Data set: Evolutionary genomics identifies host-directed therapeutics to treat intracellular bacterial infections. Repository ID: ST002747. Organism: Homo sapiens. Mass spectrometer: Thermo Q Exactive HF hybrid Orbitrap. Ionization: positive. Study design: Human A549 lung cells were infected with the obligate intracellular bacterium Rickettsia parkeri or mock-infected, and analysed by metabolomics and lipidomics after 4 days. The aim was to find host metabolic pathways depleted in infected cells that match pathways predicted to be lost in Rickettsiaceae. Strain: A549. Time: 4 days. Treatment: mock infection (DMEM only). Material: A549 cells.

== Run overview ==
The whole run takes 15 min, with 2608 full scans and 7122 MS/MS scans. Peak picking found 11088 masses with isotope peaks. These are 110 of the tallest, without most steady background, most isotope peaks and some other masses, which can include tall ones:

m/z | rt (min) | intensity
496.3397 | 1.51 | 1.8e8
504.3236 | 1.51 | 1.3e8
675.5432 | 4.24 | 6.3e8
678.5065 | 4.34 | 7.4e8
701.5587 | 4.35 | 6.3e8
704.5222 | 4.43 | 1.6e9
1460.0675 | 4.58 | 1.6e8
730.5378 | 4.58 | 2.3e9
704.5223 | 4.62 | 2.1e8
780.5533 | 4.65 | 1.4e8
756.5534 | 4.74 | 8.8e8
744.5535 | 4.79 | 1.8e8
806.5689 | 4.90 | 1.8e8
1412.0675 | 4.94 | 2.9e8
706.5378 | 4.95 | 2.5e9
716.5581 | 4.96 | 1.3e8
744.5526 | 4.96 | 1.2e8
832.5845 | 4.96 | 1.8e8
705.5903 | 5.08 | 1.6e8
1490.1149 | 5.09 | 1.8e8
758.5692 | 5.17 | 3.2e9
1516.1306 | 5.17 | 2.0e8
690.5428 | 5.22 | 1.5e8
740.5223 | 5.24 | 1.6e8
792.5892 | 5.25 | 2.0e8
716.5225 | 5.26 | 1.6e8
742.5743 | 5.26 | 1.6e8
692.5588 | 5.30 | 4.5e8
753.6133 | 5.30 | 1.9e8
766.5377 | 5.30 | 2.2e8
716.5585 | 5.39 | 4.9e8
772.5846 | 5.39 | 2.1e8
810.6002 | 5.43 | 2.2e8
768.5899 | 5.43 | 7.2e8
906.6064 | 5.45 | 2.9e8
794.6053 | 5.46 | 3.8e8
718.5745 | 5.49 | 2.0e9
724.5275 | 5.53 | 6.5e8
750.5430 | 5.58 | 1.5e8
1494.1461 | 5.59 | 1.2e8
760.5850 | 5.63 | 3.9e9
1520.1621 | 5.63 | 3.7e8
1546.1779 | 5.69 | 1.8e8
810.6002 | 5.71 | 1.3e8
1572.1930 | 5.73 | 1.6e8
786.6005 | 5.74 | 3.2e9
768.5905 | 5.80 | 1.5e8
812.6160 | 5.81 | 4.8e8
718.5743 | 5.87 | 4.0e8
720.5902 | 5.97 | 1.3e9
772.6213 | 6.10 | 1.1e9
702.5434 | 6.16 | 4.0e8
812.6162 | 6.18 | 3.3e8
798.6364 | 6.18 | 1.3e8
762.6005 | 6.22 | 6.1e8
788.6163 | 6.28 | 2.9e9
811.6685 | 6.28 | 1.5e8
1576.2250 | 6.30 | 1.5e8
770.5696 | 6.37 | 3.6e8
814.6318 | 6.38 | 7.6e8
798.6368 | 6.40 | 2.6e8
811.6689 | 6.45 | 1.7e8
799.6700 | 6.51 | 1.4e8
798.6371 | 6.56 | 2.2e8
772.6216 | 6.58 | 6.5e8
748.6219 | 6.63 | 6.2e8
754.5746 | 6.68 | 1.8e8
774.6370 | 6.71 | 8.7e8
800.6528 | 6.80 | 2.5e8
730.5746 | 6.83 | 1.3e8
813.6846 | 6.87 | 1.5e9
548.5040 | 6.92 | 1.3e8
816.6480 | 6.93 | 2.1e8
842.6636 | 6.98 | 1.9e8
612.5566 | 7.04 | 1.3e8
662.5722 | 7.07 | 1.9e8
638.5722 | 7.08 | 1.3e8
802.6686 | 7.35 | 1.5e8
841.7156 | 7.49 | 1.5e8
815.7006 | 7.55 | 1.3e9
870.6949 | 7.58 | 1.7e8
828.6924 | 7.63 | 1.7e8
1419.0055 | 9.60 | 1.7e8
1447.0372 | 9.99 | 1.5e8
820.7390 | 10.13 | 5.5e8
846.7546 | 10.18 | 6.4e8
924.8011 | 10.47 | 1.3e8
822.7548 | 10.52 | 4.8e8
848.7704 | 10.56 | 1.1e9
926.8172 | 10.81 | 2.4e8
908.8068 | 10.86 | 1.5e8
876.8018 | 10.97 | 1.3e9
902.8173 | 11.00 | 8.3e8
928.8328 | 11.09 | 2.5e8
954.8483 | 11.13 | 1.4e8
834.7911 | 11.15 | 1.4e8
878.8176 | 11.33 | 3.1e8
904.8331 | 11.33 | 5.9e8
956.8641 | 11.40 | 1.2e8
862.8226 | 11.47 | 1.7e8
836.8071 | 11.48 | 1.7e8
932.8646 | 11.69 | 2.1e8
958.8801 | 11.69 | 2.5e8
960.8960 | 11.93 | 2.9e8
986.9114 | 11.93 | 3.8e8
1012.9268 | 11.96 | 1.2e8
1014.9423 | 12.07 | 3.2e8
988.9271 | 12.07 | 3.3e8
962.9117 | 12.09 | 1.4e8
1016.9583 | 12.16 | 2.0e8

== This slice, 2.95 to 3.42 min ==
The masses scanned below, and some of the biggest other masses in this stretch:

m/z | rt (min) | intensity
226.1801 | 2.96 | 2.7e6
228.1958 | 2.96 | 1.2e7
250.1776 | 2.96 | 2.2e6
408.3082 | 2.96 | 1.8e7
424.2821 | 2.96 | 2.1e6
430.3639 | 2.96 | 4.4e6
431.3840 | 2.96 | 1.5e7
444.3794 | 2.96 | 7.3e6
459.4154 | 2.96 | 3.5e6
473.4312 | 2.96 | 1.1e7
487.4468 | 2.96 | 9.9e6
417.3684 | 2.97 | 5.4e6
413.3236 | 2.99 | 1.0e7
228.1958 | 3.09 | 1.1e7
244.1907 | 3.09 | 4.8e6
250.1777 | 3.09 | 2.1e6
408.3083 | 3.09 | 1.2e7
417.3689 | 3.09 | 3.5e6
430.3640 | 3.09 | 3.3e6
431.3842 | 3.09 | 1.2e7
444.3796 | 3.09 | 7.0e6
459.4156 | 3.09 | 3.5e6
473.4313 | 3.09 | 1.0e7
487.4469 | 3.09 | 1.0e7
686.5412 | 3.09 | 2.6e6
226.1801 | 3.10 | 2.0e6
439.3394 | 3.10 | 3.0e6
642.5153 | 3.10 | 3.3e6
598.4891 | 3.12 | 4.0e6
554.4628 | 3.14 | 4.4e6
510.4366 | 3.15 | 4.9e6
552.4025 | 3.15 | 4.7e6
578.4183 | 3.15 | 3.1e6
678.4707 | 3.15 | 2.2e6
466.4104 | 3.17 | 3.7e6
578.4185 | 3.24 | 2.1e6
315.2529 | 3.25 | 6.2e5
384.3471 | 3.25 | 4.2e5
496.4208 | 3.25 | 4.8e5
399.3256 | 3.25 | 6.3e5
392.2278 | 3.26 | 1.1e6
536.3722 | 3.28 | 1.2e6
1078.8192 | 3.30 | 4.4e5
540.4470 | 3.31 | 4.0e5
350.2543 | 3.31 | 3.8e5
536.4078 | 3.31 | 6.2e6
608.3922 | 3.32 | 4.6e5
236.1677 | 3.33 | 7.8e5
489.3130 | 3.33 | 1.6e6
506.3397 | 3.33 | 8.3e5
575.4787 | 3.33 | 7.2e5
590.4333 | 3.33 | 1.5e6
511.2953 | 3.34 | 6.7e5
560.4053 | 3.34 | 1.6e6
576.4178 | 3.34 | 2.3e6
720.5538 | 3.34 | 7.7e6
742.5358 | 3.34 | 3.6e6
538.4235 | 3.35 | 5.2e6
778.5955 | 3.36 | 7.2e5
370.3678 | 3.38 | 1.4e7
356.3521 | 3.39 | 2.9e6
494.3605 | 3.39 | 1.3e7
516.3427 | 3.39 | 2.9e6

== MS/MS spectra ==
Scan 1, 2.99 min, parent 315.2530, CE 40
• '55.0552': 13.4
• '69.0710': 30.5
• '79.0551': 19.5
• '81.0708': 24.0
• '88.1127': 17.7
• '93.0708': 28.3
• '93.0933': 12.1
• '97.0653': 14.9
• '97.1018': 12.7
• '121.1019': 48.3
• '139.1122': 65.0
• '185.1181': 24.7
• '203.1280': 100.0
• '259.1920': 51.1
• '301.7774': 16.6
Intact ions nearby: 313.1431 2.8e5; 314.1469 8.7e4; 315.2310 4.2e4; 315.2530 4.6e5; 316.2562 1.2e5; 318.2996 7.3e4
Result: Tentatively Dibutyl sebacate, CCCCOC(=O)CCCCCCCCC(=O)OCCCC (C18H34O4, [M+H]+). Estimated probability 0.69.
Candidates for C18H34O4 [M+H]+, with the chance of each:
  Dibutyl sebacate, CCCCOC(=O)CCCCCCCCC(=O)OCCCC 69%
  1-O-butyl 10-O-(2-methylpropyl) decanedioate, CCCCOC(=O)CCCCCCCCC(=O)OCC(C)C 4%
  something else 27%
Peak formulas, by exact mass:
  55.0552: C4H7+
  69.0710: C5H9+
  79.0551: C6H7+
  81.0708: C6H9+
  93.0708: C7H9+
  97.0653: C6H9O+
  97.1018: C7H13+
  121.1019: C9H13+
  139.1122: C9H15O+
  185.1181: C10H17O3+
  259.1920: C14H27O4+ (C4H8 lost)

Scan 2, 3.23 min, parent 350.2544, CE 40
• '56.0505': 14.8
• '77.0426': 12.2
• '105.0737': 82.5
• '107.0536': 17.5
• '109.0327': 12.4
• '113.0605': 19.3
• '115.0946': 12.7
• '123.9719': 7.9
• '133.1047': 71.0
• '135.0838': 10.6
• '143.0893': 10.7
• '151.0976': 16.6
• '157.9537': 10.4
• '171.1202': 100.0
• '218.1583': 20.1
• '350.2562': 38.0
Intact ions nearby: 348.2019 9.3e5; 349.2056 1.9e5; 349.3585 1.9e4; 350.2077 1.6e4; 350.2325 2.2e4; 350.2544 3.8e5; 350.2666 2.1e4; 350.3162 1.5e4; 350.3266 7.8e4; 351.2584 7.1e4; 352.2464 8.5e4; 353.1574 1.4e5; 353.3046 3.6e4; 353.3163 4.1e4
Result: Fragments with one fitting formula: 151.0976 C6H15O4+, 113.0605 C6H9O2+. Formula: undetermined. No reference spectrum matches.

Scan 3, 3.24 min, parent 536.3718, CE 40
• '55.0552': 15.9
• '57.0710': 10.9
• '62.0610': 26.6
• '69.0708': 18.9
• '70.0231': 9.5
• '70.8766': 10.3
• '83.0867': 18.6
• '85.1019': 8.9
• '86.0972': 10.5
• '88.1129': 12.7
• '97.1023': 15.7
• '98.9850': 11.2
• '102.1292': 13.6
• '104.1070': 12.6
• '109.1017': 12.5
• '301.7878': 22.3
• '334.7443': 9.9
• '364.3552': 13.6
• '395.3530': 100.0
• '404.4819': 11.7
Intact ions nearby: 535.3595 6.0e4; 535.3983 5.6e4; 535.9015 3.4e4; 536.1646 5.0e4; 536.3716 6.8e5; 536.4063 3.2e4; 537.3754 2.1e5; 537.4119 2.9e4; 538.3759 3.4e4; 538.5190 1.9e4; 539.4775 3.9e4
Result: [M+H]+ of LPE 22:1, C27H54NO7P (rule-based lipid annotation).
Peak formulas, by exact mass:
  55.0552: C4H7+
  57.0710: C4H9+
  62.0610: C2H8NO+
  69.0708: C5H9+
  83.0867: C6H11+
  85.1019: C6H13+
  88.1129: C5H14N+
  97.1023: C7H13+
  98.9850: H4O4P+
  102.1292: C6H16N+
  109.1017: C8H13+
  395.3530: C25H47O3+

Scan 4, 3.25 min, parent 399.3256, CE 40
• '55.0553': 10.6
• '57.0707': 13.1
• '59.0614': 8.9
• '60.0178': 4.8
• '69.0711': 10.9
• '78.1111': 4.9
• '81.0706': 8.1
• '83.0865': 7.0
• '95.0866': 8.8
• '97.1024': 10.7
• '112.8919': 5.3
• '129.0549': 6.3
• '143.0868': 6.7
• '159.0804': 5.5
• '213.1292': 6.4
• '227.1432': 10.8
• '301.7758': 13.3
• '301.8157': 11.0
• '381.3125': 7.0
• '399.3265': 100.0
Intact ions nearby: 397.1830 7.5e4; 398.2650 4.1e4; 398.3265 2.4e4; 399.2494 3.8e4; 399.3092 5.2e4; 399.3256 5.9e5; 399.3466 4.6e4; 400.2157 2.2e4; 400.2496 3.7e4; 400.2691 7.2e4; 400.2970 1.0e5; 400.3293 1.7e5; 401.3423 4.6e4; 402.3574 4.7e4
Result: Tentative composition C27H43O2+. Estimated probability 0.74.
Peak formulas, by exact mass:
  55.0553: C4H7+
  57.0707: C4H9+
  69.0711: C5H9+
  81.0706: C6H9+
  83.0865: C6H11+
  95.0866: C7H11+
  97.1024: C7H13+
  143.0868: C11H11+
  159.0804: C11H11O+
  213.1292: C15H17O+
  399.3265: C27H43O2+ (precursor)

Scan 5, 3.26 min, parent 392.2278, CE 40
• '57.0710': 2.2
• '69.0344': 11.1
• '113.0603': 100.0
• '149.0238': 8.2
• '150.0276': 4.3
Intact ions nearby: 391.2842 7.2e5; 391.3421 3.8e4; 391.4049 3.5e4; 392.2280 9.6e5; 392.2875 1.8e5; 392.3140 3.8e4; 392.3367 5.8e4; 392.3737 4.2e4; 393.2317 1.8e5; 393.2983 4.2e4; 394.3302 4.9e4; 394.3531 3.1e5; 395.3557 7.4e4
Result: Ion formula C18H34NO8+; adduct and structure open. Estimated probability 0.93.
Peak formulas, by exact mass:
  69.0344: C4H5O+
  113.0603: C6H9O2+
  149.0238: C8H5O3+

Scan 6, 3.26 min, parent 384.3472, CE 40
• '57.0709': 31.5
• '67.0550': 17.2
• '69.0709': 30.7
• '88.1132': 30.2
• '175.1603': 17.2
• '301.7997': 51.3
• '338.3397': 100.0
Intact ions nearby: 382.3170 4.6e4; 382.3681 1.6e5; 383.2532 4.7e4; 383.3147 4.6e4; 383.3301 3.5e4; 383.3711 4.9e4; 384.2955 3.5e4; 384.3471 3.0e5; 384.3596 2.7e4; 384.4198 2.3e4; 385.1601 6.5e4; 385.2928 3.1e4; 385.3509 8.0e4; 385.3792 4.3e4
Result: Ion formula C23H46NO3+; adduct and structure open.

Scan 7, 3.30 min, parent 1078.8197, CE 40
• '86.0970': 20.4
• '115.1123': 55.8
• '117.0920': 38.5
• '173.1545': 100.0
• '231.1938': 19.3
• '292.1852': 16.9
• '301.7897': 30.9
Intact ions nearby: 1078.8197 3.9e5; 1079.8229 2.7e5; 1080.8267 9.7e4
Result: Fragments with one fitting formula: 173.1545 C10H21O2+, 117.0920 C6H13O2+, 115.1123 C7H15O+, 86.0970 C5H12N+. Possible markers: 86.0970 (leucine or isoleucine immonium). Formula: undetermined. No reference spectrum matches.

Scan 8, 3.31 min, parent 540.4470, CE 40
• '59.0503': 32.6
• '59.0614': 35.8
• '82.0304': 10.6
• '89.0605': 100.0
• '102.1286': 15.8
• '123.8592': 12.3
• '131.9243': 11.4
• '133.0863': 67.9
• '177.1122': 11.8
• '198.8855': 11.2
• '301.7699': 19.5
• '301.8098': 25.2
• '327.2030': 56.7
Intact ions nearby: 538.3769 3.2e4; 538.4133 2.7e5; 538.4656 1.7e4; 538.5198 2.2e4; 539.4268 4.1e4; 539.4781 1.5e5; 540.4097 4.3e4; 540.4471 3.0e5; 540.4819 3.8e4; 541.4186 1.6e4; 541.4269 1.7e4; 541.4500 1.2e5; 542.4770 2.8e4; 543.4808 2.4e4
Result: Tentative composition C28H62NO8+. Estimated probability 0.54.
Candidates for C28H58O8 [M+NH4]+, with the chance of each:
  CCCCCCCCCCCCCCOCCOCCOCCOCCOCCOCCOCCO 41%
  something else 59%
Peak formulas, by exact mass:
  59.0503: C3H7O+
  327.2030: C14H31O8+

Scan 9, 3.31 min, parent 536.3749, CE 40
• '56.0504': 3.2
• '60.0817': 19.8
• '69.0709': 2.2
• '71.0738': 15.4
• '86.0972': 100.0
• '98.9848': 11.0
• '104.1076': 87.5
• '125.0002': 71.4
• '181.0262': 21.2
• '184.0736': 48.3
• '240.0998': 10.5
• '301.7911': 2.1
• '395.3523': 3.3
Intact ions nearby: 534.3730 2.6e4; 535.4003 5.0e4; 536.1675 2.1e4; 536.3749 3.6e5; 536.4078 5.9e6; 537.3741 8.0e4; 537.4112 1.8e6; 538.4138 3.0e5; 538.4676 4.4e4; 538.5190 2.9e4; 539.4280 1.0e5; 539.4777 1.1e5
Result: Fragments with one fitting formula: 104.1076 C5H14NO+, 86.0972 C5H12N+, 60.0817 C3H10N+. Possible markers: 104.1076 (choline). Formula: undetermined. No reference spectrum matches. The spectrum may be mixed.

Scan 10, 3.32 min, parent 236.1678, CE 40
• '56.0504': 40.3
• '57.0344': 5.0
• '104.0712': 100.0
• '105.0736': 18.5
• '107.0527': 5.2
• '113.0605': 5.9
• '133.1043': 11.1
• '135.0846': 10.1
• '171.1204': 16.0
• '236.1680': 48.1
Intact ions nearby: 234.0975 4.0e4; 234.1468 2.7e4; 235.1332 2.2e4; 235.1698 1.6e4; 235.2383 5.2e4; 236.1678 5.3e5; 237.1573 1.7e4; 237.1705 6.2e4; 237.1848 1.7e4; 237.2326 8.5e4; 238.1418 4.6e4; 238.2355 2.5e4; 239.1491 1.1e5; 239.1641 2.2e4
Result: Fragments with one fitting formula: 104.0712 C4H10NO2+. Formula: undetermined. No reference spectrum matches.

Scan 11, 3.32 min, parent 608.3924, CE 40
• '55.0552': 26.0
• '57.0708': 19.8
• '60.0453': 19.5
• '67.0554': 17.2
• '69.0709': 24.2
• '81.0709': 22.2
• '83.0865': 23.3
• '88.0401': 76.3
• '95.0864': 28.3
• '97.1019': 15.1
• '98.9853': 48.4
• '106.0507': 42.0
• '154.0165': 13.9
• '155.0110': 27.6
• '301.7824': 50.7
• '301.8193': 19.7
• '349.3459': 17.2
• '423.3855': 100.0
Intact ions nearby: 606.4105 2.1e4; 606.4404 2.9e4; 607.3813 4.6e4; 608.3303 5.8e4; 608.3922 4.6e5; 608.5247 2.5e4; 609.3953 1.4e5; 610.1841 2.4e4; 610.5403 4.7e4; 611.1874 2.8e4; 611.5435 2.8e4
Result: A weak lead: LPS 24:1, C30H58NO9P, [M+H]+. Estimated probability 0.57.
Peak formulas, by exact mass:
  55.0552: C4H7+
  57.0708: C4H9+
  60.0453: C2H6NO+
  67.0554: C5H7+
  69.0709: C5H9+
  81.0709: C6H9+
  83.0865: C6H11+
  88.0401: C3H6NO2+
  95.0864: C7H11+
  97.1019: C7H13+
  98.9853: H4O4P+
  106.0507: C3H8NO3+
  155.0110: C3H8O5P+
  423.3855: C27H51O3+

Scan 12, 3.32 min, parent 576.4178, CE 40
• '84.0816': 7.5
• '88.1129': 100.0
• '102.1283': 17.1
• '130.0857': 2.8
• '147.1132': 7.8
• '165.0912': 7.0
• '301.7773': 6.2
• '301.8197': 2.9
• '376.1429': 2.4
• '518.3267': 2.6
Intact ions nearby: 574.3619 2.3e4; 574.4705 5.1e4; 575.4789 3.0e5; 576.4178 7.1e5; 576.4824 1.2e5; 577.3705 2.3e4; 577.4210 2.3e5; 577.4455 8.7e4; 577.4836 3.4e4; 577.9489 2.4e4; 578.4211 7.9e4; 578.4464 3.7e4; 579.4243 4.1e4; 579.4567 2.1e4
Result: Fragments with one fitting formula: 147.1132 C6H15N2O2+, 102.1283 C6H16N+, 88.1129 C5H14N+, 84.0816 C5H10N+. Formula: undetermined. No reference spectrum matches.

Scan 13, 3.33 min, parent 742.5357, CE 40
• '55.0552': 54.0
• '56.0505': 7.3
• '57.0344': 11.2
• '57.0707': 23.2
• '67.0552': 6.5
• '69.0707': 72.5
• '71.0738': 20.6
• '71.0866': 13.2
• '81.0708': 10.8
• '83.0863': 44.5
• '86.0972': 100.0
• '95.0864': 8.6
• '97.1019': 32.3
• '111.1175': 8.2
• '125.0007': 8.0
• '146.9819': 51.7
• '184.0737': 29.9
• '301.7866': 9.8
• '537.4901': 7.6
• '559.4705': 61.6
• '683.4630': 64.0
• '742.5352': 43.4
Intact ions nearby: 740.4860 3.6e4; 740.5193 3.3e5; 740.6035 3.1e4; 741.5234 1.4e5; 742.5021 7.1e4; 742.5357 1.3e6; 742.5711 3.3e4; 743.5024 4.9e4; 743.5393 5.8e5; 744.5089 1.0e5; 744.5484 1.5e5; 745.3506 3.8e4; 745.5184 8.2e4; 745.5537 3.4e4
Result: Probably PC 31:0, C39H78NO8P, as [M+Na]+. Estimated probability 0.80.
Peak formulas, by exact mass:
  55.0552: C4H7+
  56.0505: C3H6N+
  57.0344: C3H5O+
  57.0707: C4H9+
  67.0552: C5H7+
  69.0707: C5H9+
  71.0866: C5H11+
  81.0708: C6H9+
  83.0863: C6H11+
  86.0972: C5H12N+
  95.0864: C7H11+
  97.1019: C7H13+
  111.1175: C8H15+
  146.9819: C2H5NaO4P+
  742.5352: C39H78NNaO8P+ (precursor)

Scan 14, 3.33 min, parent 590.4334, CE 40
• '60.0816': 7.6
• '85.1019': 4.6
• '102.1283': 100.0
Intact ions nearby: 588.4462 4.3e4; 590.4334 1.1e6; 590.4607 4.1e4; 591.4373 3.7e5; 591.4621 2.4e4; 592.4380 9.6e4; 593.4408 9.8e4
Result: Fragments with one fitting formula: 102.1283 C6H16N+, 60.0816 C3H10N+. Formula candidates: C35H61NO4P+ 0.39. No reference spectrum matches.

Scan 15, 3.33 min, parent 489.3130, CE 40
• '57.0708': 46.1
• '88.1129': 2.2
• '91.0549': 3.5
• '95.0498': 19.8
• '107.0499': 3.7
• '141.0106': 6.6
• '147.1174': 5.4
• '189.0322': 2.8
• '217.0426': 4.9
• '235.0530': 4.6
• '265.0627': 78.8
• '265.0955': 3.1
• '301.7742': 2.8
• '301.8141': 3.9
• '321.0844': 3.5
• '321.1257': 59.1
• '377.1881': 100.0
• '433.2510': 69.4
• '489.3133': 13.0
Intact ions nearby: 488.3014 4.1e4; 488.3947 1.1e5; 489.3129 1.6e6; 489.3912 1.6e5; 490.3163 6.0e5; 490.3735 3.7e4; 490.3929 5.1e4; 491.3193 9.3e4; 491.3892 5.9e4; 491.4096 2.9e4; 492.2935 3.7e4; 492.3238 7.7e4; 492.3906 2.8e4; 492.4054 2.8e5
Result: C29H46O4P+; most likely C29H45O4P as [M+H]+. No structure assigned.

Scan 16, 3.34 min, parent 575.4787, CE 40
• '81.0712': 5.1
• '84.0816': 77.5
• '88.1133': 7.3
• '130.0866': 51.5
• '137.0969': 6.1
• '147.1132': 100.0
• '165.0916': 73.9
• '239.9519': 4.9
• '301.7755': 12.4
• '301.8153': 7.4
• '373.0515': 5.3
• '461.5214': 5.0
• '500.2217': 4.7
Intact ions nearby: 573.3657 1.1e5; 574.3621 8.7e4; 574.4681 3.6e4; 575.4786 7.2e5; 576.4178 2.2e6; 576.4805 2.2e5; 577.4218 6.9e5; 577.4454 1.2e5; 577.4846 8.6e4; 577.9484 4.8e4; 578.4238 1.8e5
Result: Formula candidates: C35H63N2O4+ 0.85. Top candidate: [M+H]+ of C35H62N2O4. If C35H63N2O4+: peaks explained: 165.0916 C10H13O2+, 147.1132 C6H15N2O2+, 137.0969 C9H13O+, 130.0866 C6H12NO2+, 88.1133 C5H14N+, 84.0816 C5H10N+, 81.0712 C6H9+. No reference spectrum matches.

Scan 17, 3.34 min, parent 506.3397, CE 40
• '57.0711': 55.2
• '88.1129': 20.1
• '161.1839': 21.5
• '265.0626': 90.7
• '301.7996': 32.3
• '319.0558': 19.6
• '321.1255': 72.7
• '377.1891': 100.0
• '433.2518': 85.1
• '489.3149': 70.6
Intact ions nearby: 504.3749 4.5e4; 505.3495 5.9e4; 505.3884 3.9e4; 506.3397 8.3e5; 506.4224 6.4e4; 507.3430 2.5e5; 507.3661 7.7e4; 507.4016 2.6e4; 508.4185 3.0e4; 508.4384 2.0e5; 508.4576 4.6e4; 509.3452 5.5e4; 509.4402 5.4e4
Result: Elutes with scan 15, and together they fit one molecule, C29H45O4P, as [M+H]+ there and [M+NH4]+ here. So this ion is probably C29H49NO4P+.
Peak formulas, by exact mass:
  57.0711: C4H9+
  377.1891: C21H30O4P+
  433.2518: C25H38O4P+ (C4H11N lost)
  489.3149: C29H46O4P+ (NH3 lost)

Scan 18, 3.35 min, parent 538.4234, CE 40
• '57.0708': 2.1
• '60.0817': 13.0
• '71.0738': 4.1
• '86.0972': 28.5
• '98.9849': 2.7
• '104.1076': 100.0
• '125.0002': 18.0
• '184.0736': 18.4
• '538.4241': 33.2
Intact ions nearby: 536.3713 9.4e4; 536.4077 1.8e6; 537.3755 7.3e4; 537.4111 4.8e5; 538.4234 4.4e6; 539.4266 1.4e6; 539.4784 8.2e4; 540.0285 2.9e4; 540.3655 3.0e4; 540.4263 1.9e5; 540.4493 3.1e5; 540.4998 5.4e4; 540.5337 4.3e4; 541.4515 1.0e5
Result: C28H61NO6P+; most likely C28H60NO6P as [M+H]+. No structure assigned. Estimated probability 0.88. Likely class: Glycerophospholipids.
Peak formulas, by exact mass:
  60.0817: C3H10N+
  86.0972: C5H12N+
  104.1076: C5H14NO+
  125.0002: C2H6O4P+
  184.0736: C5H15NO4P+
  538.4241: C28H61NO6P+ (precursor)

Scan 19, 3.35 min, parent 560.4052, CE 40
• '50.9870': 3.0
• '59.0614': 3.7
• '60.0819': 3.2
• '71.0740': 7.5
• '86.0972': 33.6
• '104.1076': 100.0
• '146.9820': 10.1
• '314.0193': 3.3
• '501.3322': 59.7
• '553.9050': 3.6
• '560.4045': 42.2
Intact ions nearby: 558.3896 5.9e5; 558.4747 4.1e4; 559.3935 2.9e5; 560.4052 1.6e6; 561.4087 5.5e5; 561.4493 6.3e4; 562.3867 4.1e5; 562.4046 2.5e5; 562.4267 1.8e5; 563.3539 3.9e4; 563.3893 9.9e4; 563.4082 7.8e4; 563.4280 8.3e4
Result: Appears at about the same time as scan 18, and together they fit one molecule, C28H60NO6P, as [M+H]+ there and [M+Na]+ here. Probably LPC O-20:0, C28H60NO6P, as [M+Na]+. Estimated probability 0.77.
Peak formulas, by exact mass:
  86.0972: C5H12N+
  104.1076: C5H14NO+
  146.9820: C2H5NaO4P+
  560.4045: C28H60NNaO6P+ (precursor)

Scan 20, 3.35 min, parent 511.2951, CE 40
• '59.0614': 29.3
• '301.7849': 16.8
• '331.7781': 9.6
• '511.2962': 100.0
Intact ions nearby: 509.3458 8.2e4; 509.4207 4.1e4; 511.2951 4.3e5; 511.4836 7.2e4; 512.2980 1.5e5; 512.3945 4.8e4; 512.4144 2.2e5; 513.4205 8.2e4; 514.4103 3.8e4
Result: Comes out with scan 15, and together they fit one molecule, C29H45O4P, as [M+H]+ there and [M+Na]+ here. That would make the ion C29H45NaO4P+.

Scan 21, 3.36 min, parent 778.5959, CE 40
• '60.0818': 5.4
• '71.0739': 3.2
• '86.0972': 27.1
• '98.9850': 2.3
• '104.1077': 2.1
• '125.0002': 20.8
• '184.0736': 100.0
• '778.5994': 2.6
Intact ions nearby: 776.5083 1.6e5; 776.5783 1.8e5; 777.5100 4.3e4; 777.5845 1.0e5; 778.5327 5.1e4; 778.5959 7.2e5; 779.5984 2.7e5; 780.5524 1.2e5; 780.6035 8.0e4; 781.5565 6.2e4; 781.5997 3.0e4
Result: C42H85NO9P+; most likely C42H85NO9P as [M]+. No structure assigned. Estimated probability 0.75.
Peak formulas, by exact mass:
  60.0818: C3H10N+
  86.0972: C5H12N+
  125.0002: C2H6O4P+
  184.0736: C5H15NO4P+
  778.5994: C42H85NO9P+ (precursor)

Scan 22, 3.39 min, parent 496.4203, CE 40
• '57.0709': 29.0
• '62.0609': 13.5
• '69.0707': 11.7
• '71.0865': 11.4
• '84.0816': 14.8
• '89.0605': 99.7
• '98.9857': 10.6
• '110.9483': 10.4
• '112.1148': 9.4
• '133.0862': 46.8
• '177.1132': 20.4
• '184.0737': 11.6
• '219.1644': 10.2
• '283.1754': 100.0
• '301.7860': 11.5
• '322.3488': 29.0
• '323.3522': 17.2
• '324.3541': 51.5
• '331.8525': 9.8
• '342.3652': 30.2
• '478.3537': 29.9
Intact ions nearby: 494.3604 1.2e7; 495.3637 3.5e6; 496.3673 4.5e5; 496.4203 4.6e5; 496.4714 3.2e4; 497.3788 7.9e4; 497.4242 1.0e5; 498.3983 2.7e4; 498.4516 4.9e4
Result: Tentative composition C26H58NO7+. The spectrum may be mixed.

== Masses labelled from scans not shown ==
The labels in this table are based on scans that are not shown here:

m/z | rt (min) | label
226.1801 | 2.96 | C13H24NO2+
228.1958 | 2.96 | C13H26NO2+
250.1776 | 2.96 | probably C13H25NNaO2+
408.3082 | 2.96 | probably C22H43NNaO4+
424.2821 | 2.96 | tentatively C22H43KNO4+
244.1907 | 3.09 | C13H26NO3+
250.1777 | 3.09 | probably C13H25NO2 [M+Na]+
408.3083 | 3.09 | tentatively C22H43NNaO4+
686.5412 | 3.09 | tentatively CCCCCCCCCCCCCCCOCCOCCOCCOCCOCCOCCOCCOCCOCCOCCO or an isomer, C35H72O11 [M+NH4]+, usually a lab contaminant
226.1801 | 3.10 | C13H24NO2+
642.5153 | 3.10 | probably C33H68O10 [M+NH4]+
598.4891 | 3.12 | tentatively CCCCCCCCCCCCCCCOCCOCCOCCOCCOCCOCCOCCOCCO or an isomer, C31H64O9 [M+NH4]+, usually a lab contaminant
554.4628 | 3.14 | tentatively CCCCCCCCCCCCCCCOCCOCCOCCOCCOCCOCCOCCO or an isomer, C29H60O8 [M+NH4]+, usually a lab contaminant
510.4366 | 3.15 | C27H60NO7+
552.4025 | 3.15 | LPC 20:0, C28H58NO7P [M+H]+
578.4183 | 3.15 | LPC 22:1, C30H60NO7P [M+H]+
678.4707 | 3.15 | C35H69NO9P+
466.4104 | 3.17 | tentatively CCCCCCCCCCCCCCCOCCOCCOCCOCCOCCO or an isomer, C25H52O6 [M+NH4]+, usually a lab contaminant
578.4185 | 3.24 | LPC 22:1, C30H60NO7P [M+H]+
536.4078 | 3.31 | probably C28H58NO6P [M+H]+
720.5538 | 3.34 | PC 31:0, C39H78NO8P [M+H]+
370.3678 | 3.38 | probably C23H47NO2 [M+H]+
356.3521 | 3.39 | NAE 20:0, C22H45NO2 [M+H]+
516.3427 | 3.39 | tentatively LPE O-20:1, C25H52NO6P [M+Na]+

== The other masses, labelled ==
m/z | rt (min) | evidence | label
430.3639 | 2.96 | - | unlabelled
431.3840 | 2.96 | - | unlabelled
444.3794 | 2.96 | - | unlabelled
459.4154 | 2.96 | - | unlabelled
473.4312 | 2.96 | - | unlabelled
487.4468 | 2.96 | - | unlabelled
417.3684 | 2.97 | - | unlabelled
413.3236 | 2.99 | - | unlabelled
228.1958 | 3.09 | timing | probably [M+H]+ of the molecule that gives 250.1777 (C13H25NO2)
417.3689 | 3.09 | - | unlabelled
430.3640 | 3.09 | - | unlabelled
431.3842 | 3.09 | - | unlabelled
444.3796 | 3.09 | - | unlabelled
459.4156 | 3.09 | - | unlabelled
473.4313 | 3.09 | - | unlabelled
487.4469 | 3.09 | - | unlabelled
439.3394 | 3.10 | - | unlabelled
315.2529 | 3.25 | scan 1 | tentatively Dibutyl sebacate, C18H34O4 [M+H]+, usually a lab contaminant
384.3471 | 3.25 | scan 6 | probably C23H46NO3+
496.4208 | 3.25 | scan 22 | tentatively C26H58NO7+ (the spectrum may be mixed)
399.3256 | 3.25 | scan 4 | tentatively C27H43O2+
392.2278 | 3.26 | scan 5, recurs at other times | C18H34NO8+ (perhaps background, or a peak's tail)
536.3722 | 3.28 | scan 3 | LPE 22:1, C27H54NO7P [M+H]+
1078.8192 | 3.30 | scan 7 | unlabelled
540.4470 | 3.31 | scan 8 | tentatively C28H62NO8+
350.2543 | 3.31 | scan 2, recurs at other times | unlabelled (perhaps background, or a peak's tail)
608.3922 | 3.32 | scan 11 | tentatively LPS 24:1, C30H58NO9P [M+H]+
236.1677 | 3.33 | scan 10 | unlabelled
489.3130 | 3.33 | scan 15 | probably C29H45O4P [M+H]+
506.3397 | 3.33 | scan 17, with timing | probably [M+NH4]+ of the molecule that gives 489.3130 (C29H45O4P)
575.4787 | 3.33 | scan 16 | unlabelled
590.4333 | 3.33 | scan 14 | unlabelled
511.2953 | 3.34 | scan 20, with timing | probably [M+Na]+ of the molecule that gives 489.3130 (C29H45O4P)
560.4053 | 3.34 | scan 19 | likely LPC O-20:0, C28H60NO6P [M+Na]+
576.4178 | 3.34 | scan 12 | unlabelled
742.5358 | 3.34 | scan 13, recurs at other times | likely PC 31:0, C39H78NO8P [M+Na]+ (perhaps background, or a peak's tail)
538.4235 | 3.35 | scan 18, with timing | probably [M+H]+ of the molecule that gives 560.4053 (likely LPC O-20:0)
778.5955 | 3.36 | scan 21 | probably C42H85NO9P [M]+
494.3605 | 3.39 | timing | probably [M+H]+ of the molecule that gives 516.3427 (tentatively LPE O-20:1)

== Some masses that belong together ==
- At 3.09 min, 2 masses probably come from one molecule, C13H25NO2: 250.1777 [M+Na]+ and 228.1958 [M+H]+.
- At 3.33 min, 3 masses probably come from one molecule, C29H45O4P: 489.3130 [M+H]+, 511.2953 [M+Na]+ and 506.3397 [M+NH4]+.
- At 3.34 min, 2 masses probably come from one molecule, likely LPC O-20:0 (C28H60NO6P): 560.4053 [M+Na]+ and 538.4235 [M+H]+.
- At 3.39 min, 2 masses probably come from one molecule, tentatively LPE O-20:1 (C25H52NO6P): 516.3427 [M+Na]+ and 494.3605 [M+H]+.